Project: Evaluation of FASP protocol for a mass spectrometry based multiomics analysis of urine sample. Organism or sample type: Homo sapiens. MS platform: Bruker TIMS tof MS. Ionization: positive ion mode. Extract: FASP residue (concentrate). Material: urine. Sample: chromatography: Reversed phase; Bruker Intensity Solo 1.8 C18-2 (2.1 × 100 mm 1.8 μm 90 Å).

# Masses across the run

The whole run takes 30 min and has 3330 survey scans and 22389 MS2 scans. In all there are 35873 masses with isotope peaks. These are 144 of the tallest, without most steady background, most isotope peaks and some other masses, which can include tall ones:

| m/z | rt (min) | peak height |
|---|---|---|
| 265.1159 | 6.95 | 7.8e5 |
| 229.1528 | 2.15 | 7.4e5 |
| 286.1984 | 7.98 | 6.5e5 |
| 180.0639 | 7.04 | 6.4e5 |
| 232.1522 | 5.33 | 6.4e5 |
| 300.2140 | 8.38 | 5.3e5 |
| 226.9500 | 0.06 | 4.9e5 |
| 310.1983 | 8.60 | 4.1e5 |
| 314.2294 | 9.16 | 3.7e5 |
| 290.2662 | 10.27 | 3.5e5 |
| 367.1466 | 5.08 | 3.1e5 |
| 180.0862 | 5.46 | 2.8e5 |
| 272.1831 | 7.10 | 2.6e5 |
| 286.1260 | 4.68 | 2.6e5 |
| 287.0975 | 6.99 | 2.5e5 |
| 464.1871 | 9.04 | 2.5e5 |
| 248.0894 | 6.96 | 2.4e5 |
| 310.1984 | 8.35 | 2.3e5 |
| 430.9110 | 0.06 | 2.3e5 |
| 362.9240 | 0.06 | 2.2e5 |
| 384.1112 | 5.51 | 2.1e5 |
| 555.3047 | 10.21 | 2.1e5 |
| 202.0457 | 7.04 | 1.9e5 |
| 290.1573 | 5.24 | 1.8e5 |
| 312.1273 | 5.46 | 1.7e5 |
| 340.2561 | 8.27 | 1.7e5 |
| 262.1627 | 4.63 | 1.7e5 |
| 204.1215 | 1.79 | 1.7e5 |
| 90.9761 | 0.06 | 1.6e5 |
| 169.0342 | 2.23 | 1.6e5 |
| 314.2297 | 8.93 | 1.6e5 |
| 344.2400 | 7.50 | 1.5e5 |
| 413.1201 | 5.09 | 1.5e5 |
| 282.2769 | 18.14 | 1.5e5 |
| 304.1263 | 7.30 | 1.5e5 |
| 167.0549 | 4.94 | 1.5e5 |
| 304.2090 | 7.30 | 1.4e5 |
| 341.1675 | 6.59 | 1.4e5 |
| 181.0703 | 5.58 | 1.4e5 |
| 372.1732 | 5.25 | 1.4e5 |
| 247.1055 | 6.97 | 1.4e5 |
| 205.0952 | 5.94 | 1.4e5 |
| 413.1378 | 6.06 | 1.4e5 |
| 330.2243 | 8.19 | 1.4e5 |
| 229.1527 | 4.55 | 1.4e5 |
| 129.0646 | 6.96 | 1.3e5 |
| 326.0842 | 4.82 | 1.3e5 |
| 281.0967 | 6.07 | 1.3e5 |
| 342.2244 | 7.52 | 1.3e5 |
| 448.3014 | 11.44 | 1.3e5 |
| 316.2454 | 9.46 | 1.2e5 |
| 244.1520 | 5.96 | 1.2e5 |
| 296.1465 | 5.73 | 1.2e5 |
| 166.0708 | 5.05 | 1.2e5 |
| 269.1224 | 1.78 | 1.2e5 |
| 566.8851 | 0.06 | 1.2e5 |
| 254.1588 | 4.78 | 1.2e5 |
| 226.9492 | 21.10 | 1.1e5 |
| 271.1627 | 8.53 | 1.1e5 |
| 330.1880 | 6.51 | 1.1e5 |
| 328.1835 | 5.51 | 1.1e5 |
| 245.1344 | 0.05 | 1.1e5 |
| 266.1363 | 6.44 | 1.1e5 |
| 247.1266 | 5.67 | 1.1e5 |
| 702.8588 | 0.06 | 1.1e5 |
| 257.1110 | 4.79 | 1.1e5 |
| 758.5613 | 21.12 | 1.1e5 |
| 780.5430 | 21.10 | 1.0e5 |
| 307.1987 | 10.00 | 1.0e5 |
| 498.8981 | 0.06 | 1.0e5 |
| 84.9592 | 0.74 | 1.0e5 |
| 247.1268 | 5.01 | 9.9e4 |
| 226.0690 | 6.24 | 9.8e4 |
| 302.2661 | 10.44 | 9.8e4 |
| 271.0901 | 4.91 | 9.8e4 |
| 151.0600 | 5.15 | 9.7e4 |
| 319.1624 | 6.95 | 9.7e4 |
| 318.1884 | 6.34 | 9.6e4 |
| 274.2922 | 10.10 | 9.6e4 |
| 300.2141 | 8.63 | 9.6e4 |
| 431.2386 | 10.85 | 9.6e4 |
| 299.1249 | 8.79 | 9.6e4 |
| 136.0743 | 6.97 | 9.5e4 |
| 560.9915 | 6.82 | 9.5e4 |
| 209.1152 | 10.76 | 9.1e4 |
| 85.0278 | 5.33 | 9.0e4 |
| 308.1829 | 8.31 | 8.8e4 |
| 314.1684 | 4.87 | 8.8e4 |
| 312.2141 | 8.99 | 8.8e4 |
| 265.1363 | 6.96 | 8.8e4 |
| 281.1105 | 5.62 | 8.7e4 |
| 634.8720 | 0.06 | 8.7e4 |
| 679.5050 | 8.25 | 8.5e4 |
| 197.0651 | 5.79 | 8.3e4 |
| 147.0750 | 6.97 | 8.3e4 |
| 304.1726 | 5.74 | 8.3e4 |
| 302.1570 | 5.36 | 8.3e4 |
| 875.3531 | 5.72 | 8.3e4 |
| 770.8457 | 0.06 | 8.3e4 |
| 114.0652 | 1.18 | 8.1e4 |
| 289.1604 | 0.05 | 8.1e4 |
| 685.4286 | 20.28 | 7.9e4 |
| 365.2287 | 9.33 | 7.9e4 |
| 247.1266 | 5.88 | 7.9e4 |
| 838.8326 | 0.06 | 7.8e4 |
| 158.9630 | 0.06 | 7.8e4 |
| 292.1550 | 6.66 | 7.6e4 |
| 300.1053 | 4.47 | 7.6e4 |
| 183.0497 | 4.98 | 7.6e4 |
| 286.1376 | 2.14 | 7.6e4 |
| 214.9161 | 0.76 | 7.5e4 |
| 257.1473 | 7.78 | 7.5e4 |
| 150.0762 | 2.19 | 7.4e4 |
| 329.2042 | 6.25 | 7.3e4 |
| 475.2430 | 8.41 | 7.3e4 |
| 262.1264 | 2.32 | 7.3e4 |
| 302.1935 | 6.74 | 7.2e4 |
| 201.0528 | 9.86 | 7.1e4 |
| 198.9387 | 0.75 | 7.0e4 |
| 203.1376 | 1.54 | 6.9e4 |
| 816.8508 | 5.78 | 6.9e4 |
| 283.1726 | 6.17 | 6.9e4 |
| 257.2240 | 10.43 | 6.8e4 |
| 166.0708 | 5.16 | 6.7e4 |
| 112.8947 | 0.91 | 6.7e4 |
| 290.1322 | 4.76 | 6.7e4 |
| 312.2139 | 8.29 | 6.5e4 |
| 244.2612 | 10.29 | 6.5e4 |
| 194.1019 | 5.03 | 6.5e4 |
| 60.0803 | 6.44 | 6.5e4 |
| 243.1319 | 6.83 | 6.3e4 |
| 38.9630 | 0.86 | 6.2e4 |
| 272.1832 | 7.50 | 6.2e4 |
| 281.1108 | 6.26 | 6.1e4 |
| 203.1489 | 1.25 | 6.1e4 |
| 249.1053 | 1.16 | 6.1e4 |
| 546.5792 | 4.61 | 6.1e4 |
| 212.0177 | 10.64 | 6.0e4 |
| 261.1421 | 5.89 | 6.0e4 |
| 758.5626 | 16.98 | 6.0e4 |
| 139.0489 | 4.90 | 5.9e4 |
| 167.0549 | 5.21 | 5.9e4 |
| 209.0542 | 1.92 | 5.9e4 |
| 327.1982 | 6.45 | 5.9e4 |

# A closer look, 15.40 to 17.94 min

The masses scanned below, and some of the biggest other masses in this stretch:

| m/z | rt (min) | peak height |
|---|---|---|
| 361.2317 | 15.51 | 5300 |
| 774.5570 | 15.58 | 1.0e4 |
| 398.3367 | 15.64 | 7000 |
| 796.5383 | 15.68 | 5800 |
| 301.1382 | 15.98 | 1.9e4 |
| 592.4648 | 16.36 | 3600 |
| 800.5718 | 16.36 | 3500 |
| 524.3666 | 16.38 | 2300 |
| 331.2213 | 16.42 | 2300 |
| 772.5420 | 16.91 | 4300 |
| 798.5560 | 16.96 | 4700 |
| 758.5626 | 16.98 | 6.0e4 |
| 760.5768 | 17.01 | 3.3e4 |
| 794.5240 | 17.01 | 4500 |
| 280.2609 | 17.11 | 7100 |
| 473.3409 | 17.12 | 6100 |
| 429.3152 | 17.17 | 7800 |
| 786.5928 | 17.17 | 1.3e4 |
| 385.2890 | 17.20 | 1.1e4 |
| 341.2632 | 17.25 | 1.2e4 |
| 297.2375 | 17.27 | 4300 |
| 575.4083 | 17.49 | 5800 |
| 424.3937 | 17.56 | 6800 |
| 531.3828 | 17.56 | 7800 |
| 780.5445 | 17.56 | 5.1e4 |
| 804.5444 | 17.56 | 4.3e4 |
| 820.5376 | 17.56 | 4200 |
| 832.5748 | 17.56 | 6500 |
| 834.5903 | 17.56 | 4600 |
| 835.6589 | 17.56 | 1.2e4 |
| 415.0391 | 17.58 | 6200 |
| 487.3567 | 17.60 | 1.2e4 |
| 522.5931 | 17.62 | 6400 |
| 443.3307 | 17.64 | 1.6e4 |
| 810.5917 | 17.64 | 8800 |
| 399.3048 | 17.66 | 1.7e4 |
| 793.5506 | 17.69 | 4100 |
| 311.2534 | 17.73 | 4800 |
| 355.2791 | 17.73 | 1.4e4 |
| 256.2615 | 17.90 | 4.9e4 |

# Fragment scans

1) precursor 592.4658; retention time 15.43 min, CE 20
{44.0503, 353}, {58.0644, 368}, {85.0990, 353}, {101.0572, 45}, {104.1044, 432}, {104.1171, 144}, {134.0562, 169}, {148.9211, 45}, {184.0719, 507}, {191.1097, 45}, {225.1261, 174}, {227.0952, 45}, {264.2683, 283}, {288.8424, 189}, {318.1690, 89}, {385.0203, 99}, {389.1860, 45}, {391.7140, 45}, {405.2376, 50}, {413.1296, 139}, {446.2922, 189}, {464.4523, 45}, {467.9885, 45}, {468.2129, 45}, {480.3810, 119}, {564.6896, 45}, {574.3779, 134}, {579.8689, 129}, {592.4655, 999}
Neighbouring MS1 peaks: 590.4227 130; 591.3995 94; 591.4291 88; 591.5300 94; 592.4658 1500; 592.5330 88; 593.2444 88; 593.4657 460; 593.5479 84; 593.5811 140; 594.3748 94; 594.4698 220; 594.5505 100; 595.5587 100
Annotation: Tentative composition C32H67NO6P+. A better scan would help confirm this.

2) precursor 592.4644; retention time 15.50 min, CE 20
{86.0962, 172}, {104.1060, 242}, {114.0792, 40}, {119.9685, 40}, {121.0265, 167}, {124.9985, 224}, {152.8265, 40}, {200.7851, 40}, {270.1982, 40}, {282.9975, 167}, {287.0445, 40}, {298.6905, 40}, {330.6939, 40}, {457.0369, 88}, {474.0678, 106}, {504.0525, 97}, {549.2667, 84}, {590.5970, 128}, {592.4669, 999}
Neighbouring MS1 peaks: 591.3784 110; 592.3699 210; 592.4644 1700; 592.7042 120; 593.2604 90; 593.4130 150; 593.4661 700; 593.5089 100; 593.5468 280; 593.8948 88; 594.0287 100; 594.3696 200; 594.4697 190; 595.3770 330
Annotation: Tentatively the lipid LPC O-24:1 (C32H66NO6P, [M+H]+).

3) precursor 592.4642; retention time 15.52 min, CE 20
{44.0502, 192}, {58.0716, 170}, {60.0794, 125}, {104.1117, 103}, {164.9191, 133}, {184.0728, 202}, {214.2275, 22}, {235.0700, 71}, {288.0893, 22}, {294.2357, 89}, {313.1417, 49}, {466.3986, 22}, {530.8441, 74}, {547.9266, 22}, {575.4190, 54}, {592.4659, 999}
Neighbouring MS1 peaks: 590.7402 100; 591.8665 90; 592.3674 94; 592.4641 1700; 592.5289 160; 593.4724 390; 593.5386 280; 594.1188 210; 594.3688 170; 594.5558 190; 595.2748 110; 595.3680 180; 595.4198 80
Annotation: Tentative composition C32H67NO6P+. A better scan would help confirm this.

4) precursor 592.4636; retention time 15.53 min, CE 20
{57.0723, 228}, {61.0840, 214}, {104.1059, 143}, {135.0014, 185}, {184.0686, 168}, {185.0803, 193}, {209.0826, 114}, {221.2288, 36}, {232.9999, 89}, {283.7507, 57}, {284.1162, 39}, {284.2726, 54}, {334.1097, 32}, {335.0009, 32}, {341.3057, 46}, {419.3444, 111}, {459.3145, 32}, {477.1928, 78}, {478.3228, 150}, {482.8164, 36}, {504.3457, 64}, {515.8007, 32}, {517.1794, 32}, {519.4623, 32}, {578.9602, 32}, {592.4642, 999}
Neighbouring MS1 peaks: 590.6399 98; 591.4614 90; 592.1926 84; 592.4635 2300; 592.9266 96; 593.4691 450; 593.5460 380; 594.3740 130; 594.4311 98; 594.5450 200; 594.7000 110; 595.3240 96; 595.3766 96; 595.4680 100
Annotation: Tentative composition C32H67NO6P+. A better scan would help confirm this.

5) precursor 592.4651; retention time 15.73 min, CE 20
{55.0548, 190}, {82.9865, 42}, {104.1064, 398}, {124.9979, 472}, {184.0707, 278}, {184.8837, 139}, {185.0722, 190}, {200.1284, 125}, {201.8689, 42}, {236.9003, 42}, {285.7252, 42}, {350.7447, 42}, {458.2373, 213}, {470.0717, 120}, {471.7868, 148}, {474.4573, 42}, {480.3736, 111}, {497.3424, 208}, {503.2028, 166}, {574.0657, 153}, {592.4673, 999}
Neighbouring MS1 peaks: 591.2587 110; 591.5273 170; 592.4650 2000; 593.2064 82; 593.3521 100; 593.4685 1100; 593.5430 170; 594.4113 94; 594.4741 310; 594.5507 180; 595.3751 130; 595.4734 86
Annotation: Tentative composition C32H67NO6P+.

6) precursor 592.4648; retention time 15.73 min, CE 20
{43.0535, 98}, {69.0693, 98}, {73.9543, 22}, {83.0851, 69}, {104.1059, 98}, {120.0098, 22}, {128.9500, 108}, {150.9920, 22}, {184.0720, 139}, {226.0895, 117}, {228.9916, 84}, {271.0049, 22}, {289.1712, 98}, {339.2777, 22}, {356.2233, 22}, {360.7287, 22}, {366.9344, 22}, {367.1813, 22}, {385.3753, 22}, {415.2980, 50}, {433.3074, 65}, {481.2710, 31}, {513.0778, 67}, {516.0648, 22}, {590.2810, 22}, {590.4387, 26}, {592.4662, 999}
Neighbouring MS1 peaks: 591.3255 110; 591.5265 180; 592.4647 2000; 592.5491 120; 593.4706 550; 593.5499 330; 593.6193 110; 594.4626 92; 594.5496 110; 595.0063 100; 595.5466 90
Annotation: Tentative composition C32H67NO6P+.

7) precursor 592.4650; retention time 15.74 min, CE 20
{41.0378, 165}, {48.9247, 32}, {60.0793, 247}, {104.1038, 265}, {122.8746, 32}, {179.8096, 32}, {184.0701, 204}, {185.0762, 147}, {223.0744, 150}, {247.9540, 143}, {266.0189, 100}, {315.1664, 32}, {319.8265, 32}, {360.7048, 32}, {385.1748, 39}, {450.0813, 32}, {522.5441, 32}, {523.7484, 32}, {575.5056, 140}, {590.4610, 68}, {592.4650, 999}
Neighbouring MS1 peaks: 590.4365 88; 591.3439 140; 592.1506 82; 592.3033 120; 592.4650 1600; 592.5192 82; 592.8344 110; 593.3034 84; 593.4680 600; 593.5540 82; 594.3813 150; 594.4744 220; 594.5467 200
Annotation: Tentative composition C32H67NO6P+.

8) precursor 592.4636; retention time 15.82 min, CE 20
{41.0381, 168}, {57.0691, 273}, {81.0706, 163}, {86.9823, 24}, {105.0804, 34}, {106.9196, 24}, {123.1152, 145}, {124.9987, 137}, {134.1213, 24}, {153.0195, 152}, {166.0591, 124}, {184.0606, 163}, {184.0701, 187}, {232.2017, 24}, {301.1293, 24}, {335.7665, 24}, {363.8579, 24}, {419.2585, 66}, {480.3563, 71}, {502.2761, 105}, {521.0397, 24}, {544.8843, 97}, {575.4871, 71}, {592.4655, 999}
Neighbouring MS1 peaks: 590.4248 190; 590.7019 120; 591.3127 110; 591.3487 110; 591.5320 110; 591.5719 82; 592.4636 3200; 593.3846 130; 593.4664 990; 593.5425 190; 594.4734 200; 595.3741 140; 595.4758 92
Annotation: Tentative composition C32H67NO6P+. A better scan would help confirm this.

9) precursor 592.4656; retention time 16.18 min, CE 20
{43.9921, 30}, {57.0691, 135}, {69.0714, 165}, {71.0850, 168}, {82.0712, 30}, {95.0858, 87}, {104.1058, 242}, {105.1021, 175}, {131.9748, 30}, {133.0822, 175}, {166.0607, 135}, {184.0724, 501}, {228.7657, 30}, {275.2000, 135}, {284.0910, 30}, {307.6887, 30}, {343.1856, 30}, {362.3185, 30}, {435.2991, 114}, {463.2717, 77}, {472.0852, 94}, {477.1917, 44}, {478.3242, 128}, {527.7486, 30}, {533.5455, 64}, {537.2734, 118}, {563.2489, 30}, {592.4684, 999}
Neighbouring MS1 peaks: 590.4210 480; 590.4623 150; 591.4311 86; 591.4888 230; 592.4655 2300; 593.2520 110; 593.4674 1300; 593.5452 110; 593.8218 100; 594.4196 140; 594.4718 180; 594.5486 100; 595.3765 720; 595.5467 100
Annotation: Likely the lipid LPC O-24:1 (C32H66NO6P, [M+H]+). A better scan would help confirm this.
Peak assignments: 592.4684 C32H67NO6P+ precursor; 478.3242 C24H49NO6P+; 184.0724 C5H15NO4P+; 166.0607 C5H13NO3P+; 104.1058 C5H14NO+; 95.0858 C7H11+; 71.0850 C5H11+; 57.0691 C4H9+

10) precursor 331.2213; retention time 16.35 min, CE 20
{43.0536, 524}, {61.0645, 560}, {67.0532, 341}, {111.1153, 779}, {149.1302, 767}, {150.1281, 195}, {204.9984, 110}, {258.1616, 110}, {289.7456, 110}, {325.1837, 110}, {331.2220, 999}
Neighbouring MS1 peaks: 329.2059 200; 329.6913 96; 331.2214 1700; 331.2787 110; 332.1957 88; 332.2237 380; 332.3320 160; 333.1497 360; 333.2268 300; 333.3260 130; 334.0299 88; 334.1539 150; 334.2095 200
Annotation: Low-mass fragments fit 61.0645 C3H9O+, 43.0536 C3H7+. No formula scored well. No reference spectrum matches.

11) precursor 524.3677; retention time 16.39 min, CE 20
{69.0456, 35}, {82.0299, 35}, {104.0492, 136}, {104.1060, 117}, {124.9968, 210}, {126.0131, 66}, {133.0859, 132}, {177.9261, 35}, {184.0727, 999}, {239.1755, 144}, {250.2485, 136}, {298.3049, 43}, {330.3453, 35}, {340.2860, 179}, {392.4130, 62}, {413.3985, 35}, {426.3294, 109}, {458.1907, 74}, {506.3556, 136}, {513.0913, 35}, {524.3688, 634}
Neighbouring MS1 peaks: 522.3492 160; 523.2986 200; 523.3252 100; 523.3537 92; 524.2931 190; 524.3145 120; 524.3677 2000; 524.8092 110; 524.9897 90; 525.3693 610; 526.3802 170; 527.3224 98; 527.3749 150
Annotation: Level 3: LPC 18:0 | C26H54NO7P | [M+H]+.
Peak assignments: 524.3688 C26H55NO7P+ precursor; 506.3556 C26H53NO6P+ (loss of H2O); 239.1755 C11H28O3P+; 184.0727 C5H15NO4P+; 104.1060 C5H14NO+; 104.0492 C7H6N+

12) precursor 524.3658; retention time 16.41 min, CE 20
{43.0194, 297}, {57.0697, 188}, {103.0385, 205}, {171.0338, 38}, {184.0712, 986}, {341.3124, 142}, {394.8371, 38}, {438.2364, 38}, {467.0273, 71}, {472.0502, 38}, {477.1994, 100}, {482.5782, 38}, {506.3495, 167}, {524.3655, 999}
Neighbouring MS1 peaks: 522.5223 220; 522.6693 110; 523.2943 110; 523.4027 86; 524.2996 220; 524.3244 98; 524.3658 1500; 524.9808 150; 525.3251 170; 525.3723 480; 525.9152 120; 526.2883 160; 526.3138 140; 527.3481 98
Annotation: Ion formula C26H55NO7P+; adduct and structure open.
Peak assignments: 524.3655 C26H55NO7P+ precursor; 184.0712 C5H15NO4P+; 103.0385 C4H7O3+; 57.0697 C4H9+

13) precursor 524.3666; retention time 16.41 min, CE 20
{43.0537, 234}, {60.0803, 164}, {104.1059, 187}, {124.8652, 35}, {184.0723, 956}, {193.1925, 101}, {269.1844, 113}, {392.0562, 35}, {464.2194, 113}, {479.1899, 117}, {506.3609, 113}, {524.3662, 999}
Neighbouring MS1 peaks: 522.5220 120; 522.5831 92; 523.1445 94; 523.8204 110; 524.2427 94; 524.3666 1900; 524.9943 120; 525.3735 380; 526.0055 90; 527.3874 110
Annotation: Level 3: LPC 18:0 | C26H54NO7P | [M+H]+.
Peak assignments: 524.3662 C26H55NO7P+ precursor; 184.0723 C5H15NO4P+; 104.1059 C5H14NO+; 60.0803 C3H10N+; 43.0537 C3H7+

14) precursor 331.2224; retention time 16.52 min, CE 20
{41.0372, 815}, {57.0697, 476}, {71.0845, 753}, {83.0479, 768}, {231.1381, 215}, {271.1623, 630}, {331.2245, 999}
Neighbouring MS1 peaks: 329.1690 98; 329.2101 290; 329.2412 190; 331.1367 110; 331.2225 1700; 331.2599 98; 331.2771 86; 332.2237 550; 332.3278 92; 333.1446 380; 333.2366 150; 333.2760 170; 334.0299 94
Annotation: Tentative composition C21H31O3+.
Peak assignments: 331.2245 C21H31O3+ precursor; 83.0479 C5H7O+; 71.0845 C5H11+; 57.0697 C4H9+

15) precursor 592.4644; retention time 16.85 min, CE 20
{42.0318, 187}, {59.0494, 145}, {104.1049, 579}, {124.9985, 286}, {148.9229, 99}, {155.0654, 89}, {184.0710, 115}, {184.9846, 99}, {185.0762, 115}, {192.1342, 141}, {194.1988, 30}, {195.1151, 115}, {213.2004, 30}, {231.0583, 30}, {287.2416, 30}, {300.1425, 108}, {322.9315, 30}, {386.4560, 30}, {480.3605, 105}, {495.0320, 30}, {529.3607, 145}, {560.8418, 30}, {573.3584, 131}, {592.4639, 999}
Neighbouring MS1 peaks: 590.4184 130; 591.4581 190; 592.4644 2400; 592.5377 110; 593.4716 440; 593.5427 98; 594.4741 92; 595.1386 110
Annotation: Ion formula C32H67NO6P+; adduct and structure open.

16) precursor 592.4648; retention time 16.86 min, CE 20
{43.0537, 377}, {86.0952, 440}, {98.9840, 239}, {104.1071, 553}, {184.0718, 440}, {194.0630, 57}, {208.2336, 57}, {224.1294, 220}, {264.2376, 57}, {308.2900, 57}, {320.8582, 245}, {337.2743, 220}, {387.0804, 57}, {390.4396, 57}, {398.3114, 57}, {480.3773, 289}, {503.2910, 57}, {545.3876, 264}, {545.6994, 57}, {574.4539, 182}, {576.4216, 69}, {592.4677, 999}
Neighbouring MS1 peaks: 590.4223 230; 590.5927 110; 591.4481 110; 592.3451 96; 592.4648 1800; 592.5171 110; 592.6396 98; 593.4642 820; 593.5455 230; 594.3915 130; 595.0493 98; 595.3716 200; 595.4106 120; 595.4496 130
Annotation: Tentative composition C32H67NO6P+.
Peak assignments: 592.4677 C32H67NO6P+ precursor; 574.4539 C32H65NO5P+ (loss of H2O); 480.3773 C25H55NO5P+; 184.0718 C5H15NO4P+; 104.1071 C5H14NO+; 98.9840 H4O4P+; 86.0952 C5H12N+; 43.0537 C3H7+

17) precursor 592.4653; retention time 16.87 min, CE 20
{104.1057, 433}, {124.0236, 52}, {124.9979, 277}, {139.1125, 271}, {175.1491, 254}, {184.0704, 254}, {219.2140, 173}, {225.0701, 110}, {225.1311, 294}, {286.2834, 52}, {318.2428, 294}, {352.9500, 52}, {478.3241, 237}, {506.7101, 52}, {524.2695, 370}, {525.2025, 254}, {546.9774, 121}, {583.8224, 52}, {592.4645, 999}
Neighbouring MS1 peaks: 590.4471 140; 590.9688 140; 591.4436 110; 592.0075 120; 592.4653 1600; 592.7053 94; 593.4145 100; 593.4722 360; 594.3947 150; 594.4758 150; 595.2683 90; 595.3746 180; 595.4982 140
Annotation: Tentative composition C32H67NO6P+. A better scan would help confirm this.

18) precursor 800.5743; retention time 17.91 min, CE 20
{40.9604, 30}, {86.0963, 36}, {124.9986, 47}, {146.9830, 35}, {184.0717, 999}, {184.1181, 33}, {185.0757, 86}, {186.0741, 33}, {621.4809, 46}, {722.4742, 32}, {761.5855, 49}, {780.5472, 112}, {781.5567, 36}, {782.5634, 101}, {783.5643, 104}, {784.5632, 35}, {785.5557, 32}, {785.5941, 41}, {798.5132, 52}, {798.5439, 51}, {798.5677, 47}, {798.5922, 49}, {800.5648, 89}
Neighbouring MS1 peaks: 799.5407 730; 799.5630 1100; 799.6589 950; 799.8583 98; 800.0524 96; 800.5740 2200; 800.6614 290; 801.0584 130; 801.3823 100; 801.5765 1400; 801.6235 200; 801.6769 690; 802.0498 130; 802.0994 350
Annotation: Tentative composition C44H83NO9P+.
Peak assignments: 800.5648 C44H83NO9P+ precursor; 782.5634 C44H81NO8P+ (loss of H2O); 621.4809 C34H70O7P+; 184.0717 C5H15NO4P+; 124.9986 C2H6O4P+

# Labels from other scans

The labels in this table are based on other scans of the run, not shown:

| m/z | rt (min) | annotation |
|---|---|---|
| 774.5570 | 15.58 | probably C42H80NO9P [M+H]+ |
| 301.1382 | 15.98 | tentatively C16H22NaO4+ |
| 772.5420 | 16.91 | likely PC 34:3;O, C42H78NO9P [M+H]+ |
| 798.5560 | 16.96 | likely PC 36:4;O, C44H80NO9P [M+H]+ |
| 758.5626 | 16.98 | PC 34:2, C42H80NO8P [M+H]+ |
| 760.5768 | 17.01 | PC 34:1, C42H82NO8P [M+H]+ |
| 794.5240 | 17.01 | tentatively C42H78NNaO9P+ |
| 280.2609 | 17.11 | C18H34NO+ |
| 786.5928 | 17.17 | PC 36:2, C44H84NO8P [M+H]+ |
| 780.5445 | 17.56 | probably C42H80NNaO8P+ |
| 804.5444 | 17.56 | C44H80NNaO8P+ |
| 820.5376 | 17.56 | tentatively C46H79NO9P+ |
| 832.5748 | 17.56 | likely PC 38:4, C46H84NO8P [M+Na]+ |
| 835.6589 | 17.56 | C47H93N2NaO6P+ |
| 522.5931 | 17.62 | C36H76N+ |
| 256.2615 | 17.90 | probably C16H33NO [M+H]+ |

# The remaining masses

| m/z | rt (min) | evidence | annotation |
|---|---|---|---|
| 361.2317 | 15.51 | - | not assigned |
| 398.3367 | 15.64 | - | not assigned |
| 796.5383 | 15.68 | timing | probably [M+Na]+ of the molecule that gives 774.5570 (C42H80NO9P) |
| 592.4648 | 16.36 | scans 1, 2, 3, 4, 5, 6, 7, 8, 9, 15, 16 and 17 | likely LPC O-24:1, C32H66NO6P [M+H]+ |
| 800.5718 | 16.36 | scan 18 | tentatively C44H83NO9P+ |
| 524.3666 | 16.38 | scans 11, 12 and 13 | LPC 18:0, C26H54NO7P [M+H]+ |
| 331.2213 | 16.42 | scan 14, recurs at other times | tentatively C21H31O3+ (perhaps background, or a peak's tail) |
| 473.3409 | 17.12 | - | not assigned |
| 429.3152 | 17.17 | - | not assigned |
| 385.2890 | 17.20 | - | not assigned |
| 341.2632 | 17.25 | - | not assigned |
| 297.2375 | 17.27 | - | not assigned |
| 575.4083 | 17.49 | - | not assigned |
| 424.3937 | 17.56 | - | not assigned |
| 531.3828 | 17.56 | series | likely an ethoxylated polymer, in a series with steps of C2H4O |
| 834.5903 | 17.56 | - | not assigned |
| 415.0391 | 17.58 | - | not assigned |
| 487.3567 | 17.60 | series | likely an ethoxylated polymer, in a series with steps of C2H4O |
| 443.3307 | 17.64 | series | likely an ethoxylated polymer, in a series with steps of C2H4O |
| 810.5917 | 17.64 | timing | probably [M+H]+ of the molecule that gives 832.5748 (likely PC 38:4) |
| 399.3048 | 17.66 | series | likely an ethoxylated polymer, in a series with steps of C2H4O |
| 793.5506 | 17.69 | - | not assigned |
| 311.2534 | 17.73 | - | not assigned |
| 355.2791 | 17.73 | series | likely an ethoxylated polymer, in a series with steps of C2H4O |

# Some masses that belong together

- At 15.58 min, 2 masses probably come from one molecule, C42H80NO9P: 774.5570 [M+H]+ and 796.5383 [M+Na]+.
- At 17.56 min, 2 masses probably come from one molecule, likely PC 38:4 (C46H84NO8P): 832.5748 [M+Na]+ and 810.5917 [M+H]+.